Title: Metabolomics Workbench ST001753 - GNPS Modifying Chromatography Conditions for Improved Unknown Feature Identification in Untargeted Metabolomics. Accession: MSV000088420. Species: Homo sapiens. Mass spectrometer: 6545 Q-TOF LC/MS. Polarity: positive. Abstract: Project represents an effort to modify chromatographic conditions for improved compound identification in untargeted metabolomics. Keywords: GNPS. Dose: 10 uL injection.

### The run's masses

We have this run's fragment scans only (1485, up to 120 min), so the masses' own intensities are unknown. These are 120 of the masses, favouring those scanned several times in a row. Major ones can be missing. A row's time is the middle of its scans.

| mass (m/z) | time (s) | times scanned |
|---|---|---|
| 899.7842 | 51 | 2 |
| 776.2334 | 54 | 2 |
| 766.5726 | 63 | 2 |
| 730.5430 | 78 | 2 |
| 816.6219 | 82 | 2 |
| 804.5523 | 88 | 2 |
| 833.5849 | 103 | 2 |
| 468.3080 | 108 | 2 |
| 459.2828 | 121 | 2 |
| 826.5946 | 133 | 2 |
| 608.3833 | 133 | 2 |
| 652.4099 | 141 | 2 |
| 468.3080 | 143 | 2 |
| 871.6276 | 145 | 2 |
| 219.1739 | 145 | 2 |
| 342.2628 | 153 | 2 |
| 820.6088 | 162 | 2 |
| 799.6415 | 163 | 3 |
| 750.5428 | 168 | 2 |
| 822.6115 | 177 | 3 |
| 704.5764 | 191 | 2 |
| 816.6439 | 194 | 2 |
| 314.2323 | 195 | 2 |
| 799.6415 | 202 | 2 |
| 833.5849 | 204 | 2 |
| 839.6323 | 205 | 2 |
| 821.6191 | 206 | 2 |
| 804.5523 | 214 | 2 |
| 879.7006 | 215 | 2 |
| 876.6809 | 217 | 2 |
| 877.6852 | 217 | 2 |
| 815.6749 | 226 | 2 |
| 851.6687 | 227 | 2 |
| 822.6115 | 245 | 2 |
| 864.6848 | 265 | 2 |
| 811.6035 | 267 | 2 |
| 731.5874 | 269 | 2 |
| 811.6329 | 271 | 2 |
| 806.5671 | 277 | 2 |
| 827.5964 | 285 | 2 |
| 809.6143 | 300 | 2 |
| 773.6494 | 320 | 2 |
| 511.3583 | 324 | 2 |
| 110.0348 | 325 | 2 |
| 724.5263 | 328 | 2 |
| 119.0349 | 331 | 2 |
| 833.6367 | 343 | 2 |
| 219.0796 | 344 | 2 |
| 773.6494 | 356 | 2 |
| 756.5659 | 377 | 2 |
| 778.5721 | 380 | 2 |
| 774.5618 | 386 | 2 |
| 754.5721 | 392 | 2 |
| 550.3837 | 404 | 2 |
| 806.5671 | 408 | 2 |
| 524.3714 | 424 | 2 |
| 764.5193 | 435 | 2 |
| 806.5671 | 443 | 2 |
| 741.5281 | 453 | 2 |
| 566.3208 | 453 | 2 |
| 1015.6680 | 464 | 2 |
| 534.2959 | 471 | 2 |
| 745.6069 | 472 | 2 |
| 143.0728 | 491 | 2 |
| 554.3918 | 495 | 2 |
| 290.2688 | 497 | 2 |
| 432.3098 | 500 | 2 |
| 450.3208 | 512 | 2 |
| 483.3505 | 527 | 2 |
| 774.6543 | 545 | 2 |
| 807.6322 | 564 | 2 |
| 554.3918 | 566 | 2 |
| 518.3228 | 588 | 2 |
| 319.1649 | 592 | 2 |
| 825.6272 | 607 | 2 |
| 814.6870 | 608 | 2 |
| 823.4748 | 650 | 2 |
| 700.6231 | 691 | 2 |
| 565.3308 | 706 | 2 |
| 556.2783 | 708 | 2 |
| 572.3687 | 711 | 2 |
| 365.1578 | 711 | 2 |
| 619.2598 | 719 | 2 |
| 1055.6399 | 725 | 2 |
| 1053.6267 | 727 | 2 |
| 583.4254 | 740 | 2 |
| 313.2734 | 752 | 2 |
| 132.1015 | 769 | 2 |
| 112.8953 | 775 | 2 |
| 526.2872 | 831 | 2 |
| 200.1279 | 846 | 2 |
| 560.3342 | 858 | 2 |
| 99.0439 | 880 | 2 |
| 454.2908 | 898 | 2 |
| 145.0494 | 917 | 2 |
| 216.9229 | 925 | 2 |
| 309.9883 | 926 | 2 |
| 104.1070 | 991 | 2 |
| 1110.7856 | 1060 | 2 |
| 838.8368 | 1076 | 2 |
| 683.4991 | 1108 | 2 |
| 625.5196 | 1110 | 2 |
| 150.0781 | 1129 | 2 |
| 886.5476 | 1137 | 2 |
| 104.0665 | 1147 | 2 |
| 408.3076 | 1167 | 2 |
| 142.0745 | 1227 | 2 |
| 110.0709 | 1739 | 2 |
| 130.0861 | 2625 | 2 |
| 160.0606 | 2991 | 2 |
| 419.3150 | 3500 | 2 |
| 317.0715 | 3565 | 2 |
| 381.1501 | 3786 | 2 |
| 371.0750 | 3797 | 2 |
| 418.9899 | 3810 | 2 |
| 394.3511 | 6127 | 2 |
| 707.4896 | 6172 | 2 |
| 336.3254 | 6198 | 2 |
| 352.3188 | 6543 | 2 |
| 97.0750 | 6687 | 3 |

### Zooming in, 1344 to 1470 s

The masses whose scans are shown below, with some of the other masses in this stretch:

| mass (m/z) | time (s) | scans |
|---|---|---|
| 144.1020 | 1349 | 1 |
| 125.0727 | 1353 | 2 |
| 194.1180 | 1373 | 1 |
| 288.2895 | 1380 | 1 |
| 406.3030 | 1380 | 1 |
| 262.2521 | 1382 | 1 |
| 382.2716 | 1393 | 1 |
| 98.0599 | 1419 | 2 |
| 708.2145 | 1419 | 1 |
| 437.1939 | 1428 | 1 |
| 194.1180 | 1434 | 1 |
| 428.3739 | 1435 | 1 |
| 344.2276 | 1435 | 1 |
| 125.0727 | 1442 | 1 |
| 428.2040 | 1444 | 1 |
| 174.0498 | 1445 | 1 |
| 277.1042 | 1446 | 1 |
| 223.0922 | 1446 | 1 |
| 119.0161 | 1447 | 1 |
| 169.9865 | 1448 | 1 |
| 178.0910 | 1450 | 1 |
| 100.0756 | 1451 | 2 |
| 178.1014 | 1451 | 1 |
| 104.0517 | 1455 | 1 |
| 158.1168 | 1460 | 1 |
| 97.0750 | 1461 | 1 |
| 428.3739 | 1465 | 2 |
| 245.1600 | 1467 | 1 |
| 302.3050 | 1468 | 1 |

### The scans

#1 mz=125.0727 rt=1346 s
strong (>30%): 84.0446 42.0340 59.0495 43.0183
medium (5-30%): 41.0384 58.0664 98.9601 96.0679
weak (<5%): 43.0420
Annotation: Low-mass fragments fit 84.0446 C4H6NO+, 43.0183 C2H3O+, 42.0340 C2H4N+, 41.0384 C3H5+. Often a marker: 84.0446 (glutamate or glutamine fragment); isomers are possible. No formula scored well. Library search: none.

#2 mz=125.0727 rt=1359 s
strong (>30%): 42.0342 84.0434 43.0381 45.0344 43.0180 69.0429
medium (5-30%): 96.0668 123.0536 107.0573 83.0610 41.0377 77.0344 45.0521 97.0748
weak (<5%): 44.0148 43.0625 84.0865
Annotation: Low-mass fragments fit 83.0610 C4H7N2+, 43.0180 C2H3O+, 42.0342 C2H4N+. No formula scored well. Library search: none.

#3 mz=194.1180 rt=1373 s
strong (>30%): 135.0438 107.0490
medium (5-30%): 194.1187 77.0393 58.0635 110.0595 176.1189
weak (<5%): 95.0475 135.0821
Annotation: [M]+ of C11H16NO2; best candidate, uncertain: (4-carboxyphenyl)methyl-trimethylazanium, C[N+](C)(C)Cc1ccc(C(=O)O)cc1. Estimated probability 0.55.
Annotated peaks: m/z 194.1187 C11H16NO2+ precursor | m/z 135.0438 C8H7O2+ (C3H9N lost) | m/z 110.0595 C6H8NO+ (C5H8O lost) | m/z 107.0490 C7H7O+ (C4H9NO lost) | m/z 77.0393 C6H5+
Possible structures for C11H16NO2 [M]+ (probability): (4-carboxyphenyl)methyl-trimethylazanium, C[N+](C)(C)Cc1ccc(C(=O)O)cc1 (0.55) | (3-carboxyphenyl)methyl-trimethylazanium, C[N+](C)(C)Cc1cccc(C(=O)O)c1 (0.06) | not listed (0.39)

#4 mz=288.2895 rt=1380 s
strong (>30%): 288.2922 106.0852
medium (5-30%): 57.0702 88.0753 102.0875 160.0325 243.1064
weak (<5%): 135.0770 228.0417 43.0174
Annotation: Ranked ion formulas (unconfirmed): C17H38NO2+, score 0.69. Assuming C17H38NO2+: fragment formulas: 106.0852 C4H12NO2+, 88.0753 C4H10NO+, 57.0702 C4H9+. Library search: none.

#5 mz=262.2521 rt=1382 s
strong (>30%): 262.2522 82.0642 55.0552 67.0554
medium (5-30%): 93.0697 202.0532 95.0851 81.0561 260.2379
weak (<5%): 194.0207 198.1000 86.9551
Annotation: Ion formula C18H32N+; adduct and structure open.

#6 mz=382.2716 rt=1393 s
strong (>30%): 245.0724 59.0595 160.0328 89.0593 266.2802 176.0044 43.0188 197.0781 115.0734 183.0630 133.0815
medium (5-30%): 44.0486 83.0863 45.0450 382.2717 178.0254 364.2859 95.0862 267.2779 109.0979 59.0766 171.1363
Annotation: Ion formula probably C18H41NO5P+. Much of the strong signal is not assigned to this ion.

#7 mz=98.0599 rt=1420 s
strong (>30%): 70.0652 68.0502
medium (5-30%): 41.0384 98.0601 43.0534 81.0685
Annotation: Ion formula C5H8NO+; adduct and structure open. Estimated probability 1.00.
Annotated peaks: m/z 98.0601 C5H8NO+ precursor | m/z 70.0652 C4H8N+ (CO lost) | m/z 68.0502 C4H6N+ (CH2O lost) | m/z 43.0534 C3H7+ (C2HNO lost) | m/z 41.0384 C3H5+ (C2H3NO lost)

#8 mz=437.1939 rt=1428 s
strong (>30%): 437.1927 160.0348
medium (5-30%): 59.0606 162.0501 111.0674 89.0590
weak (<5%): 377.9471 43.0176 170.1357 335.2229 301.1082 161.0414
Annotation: Low-mass fragments fit 89.0590 C4H9O2+, 59.0606 C2H7N2+. No formula scored well. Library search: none.

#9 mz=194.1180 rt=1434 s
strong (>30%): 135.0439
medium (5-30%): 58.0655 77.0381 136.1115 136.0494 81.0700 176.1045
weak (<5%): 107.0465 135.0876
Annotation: [M]+ of C11H16NO2; best candidate, uncertain: (4-carboxyphenyl)methyl-trimethylazanium, C[N+](C)(C)Cc1ccc(C(=O)O)cc1. Estimated probability 0.54.
Annotated peaks: m/z 136.1115 C9H14N+ (C2H2O2 lost) | m/z 135.0439 C8H7O2+ (C3H9N lost) | m/z 81.0700 C6H9+ | m/z 77.0381 C6H5+ | m/z 58.0655 C3H8N+
Possible structures for C11H16NO2 [M]+ (probability): (4-carboxyphenyl)methyl-trimethylazanium, C[N+](C)(C)Cc1ccc(C(=O)O)cc1 (0.54) | (3-carboxyphenyl)methyl-trimethylazanium, C[N+](C)(C)Cc1cccc(C(=O)O)c1 (0.06) | not listed (0.40)

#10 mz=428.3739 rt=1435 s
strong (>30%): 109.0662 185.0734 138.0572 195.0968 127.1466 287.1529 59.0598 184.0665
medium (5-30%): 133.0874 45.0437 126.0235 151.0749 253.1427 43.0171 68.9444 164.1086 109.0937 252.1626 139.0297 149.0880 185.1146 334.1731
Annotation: Low-mass fragments fit 59.0598 C2H7N2+, 43.0171 C2H3O+. No formula scored well. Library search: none.

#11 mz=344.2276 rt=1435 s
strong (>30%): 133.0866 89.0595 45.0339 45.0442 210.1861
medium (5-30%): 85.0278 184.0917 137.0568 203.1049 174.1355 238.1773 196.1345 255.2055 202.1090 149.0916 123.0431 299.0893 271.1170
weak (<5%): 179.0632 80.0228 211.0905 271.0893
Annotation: Low-mass fragments fit 149.0916 C5H13N2O3+, 133.0866 C6H13O3+, 89.0595 C4H9O2+, 85.0278 C4H5O2+, 45.0339 C2H5O+. Often a marker: 133.0866 (polyethylene glycol unit), 89.0595 (polyethylene glycol unit); isomers are possible. No formula scored well. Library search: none.

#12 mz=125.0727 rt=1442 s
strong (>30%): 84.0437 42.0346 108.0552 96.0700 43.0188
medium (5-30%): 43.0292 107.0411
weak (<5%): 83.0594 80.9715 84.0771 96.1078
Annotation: Low-mass fragments fit 42.0346 C2H4N+. No formula scored well. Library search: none.

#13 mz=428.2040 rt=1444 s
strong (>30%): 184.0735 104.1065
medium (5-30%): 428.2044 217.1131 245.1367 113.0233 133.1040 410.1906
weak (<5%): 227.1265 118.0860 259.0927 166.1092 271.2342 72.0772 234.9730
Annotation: Likely the lipid LPC 9:1;O2 (C17H34NO9P, [M+H]+). Estimated probability 0.81.
Annotated peaks: m/z 428.2044 C17H35NO9P+ precursor | m/z 245.1367 C12H21O5+ | m/z 227.1265 C12H19O4+ | m/z 184.0735 C5H15NO4P+ | m/z 118.0860 C5H12NO2+ | m/z 113.0233 C5H5O3+ | m/z 104.1065 C5H14NO+

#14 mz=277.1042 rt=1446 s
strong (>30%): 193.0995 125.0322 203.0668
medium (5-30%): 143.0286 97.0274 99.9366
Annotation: Ion formula probably C10H22KO6+. Another ion of the same compound would help confirm this.

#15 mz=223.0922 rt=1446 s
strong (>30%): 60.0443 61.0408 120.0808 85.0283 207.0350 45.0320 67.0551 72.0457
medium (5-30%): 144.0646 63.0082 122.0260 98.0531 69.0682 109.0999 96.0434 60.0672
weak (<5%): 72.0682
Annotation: Ion formula probably C7H15N2O6+. This spectrum alone may not be enough to confirm it.

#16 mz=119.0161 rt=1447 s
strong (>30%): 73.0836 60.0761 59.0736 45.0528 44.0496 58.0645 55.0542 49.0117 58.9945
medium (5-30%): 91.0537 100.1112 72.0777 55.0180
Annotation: Neutral losses: C2H4O2 to 58.9945. Low-mass fragments fit 55.0542 C4H7+, 55.0180 C3H3O+. No formula scored well. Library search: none.

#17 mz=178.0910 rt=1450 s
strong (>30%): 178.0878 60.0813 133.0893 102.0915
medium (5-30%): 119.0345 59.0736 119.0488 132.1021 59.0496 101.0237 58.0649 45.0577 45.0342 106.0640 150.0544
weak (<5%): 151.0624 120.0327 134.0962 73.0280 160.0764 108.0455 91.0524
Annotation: Low-mass fragments fit 132.1021 C6H14NO2+, 102.0915 C5H12NO+, 73.0280 C3H5O2+, 60.0813 C3H10N+, 59.0496 C3H7O+, 58.0649 C3H8N+, 45.0342 C2H5O+. No formula scored well. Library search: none.

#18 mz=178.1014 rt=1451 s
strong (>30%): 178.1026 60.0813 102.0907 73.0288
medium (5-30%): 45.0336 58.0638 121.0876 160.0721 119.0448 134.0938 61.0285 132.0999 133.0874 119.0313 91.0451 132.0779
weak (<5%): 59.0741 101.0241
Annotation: Low-mass fragments fit 60.0813 C3H10N+, 45.0336 C2H5O+. No formula scored well. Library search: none.

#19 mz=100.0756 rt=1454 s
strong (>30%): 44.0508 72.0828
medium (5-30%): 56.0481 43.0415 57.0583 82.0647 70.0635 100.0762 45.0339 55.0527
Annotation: Ion formula C5H10NO+; adduct and structure open.

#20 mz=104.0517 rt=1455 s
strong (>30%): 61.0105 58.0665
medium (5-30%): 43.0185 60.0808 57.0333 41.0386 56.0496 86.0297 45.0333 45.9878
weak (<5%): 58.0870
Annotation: Ion C4H10NS+, likely [M+H]+ of C4H9NS; structure open. Estimated probability 0.76.
Annotated peaks: m/z 61.0105 C2H5S+ (C2H5N lost) | m/z 60.0808 C3H10N+ (CS lost) | m/z 56.0496 C3H6N+ (CH4S lost) | m/z 41.0386 C3H5+ (CH5NS lost)

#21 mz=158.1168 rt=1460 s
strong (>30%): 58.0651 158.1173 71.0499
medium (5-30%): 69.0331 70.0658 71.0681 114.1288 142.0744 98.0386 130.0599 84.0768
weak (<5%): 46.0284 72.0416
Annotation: Ion C8H16NO2+, likely [M+H]+ of C8H15NO2; structure open. Estimated probability 0.84.
Annotated peaks: m/z 158.1173 C8H16NO2+ precursor | m/z 71.0499 C4H7O+ (C4H9NO lost) | m/z 70.0658 C4H8N+ (C4H8O2 lost) | m/z 69.0331 C4H5O+ (C4H11NO lost) | m/z 58.0651 C3H8N+

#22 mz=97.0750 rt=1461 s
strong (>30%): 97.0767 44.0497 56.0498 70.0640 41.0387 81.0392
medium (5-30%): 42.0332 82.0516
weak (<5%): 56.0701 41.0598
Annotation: Neutral losses: HCN to 70.0640. Low-mass fragments fit 56.0498 C3H6N+, 44.0497 C2H6N+, 42.0332 C2H4N+, 41.0387 C3H5+. No formula scored well. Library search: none.

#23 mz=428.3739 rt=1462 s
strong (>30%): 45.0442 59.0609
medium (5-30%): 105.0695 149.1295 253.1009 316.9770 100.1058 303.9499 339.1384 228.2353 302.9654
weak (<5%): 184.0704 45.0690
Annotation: Low-mass fragments fit 105.0695 C8H9+, 59.0609 C2H7N2+. Ranked ion formulas (unconfirmed): C26H46N5+, score 0.11. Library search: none.

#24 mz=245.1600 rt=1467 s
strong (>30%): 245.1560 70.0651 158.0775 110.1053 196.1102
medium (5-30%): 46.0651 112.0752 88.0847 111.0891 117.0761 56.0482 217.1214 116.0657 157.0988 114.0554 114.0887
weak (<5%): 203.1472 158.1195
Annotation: Low-mass fragments fit 114.0554 C5H8NO2+, 70.0651 C4H8N+, 46.0651 C2H8N+. Often a marker: 70.0651 (proline immonium); isomers are possible. No formula scored well. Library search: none.

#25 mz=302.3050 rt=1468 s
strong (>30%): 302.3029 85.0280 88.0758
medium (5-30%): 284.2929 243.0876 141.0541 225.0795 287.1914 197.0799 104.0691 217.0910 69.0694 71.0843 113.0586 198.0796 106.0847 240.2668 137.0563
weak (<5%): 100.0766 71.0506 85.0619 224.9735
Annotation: Ranked ion formulas (unconfirmed): C18H40NO2+, score 0.78. Top candidate: [M+H]+ of C18H39NO2. Assuming C18H40NO2+: fragments: 284.2929 C18H38NO+, 88.0758 C4H10NO+, 69.0694 C5H9+. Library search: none.

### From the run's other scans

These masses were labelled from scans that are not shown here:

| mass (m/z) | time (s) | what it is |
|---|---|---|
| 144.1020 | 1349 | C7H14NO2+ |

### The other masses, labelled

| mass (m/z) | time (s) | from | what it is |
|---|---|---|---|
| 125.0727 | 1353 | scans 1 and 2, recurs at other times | unassigned (perhaps background, or a peak's tail) |
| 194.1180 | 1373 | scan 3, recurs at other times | tentatively (4-carboxyphenyl)methyl-trimethylazanium, C11H16NO2 [M]+, usually a lab contaminant (perhaps background, or a peak's tail) |
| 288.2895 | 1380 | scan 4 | unassigned |
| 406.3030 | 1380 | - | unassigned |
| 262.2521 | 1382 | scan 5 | probably C18H32N+ |
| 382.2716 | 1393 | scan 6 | tentatively C18H41NO5P+ (the spectrum may be mixed) |
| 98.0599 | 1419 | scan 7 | C5H8NO+ |
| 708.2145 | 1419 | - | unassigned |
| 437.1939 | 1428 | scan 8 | unassigned |
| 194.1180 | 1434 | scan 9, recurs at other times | tentatively (4-carboxyphenyl)methyl-trimethylazanium, C11H16NO2 [M]+, usually a lab contaminant (perhaps background, or a peak's tail) |
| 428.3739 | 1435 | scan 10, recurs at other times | unassigned (perhaps background, or a peak's tail) |
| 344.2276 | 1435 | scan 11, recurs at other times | unassigned (perhaps background, or a peak's tail) |
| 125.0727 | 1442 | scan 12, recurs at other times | unassigned (perhaps background, or a peak's tail) |
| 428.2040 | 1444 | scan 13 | likely LPC 9:1;O2, C17H34NO9P [M+H]+ |
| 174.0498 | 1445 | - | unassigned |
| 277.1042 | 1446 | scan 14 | tentatively C10H22KO6+ |
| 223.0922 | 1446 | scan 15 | tentatively C7H15N2O6+ |
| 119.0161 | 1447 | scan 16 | unassigned |
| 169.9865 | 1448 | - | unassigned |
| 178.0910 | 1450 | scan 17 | unassigned |
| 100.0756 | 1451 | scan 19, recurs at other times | probably C5H10NO+ (perhaps background, or a peak's tail) |
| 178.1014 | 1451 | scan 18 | unassigned |
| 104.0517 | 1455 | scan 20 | probably C4H9NS [M+H]+ |
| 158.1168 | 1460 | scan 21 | probably C8H15NO2 [M+H]+ |
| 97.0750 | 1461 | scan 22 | unassigned |
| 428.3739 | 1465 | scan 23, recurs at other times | unassigned (perhaps background, or a peak's tail) |
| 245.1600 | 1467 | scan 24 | unassigned |
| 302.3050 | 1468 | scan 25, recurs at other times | unassigned (perhaps background, or a peak's tail) |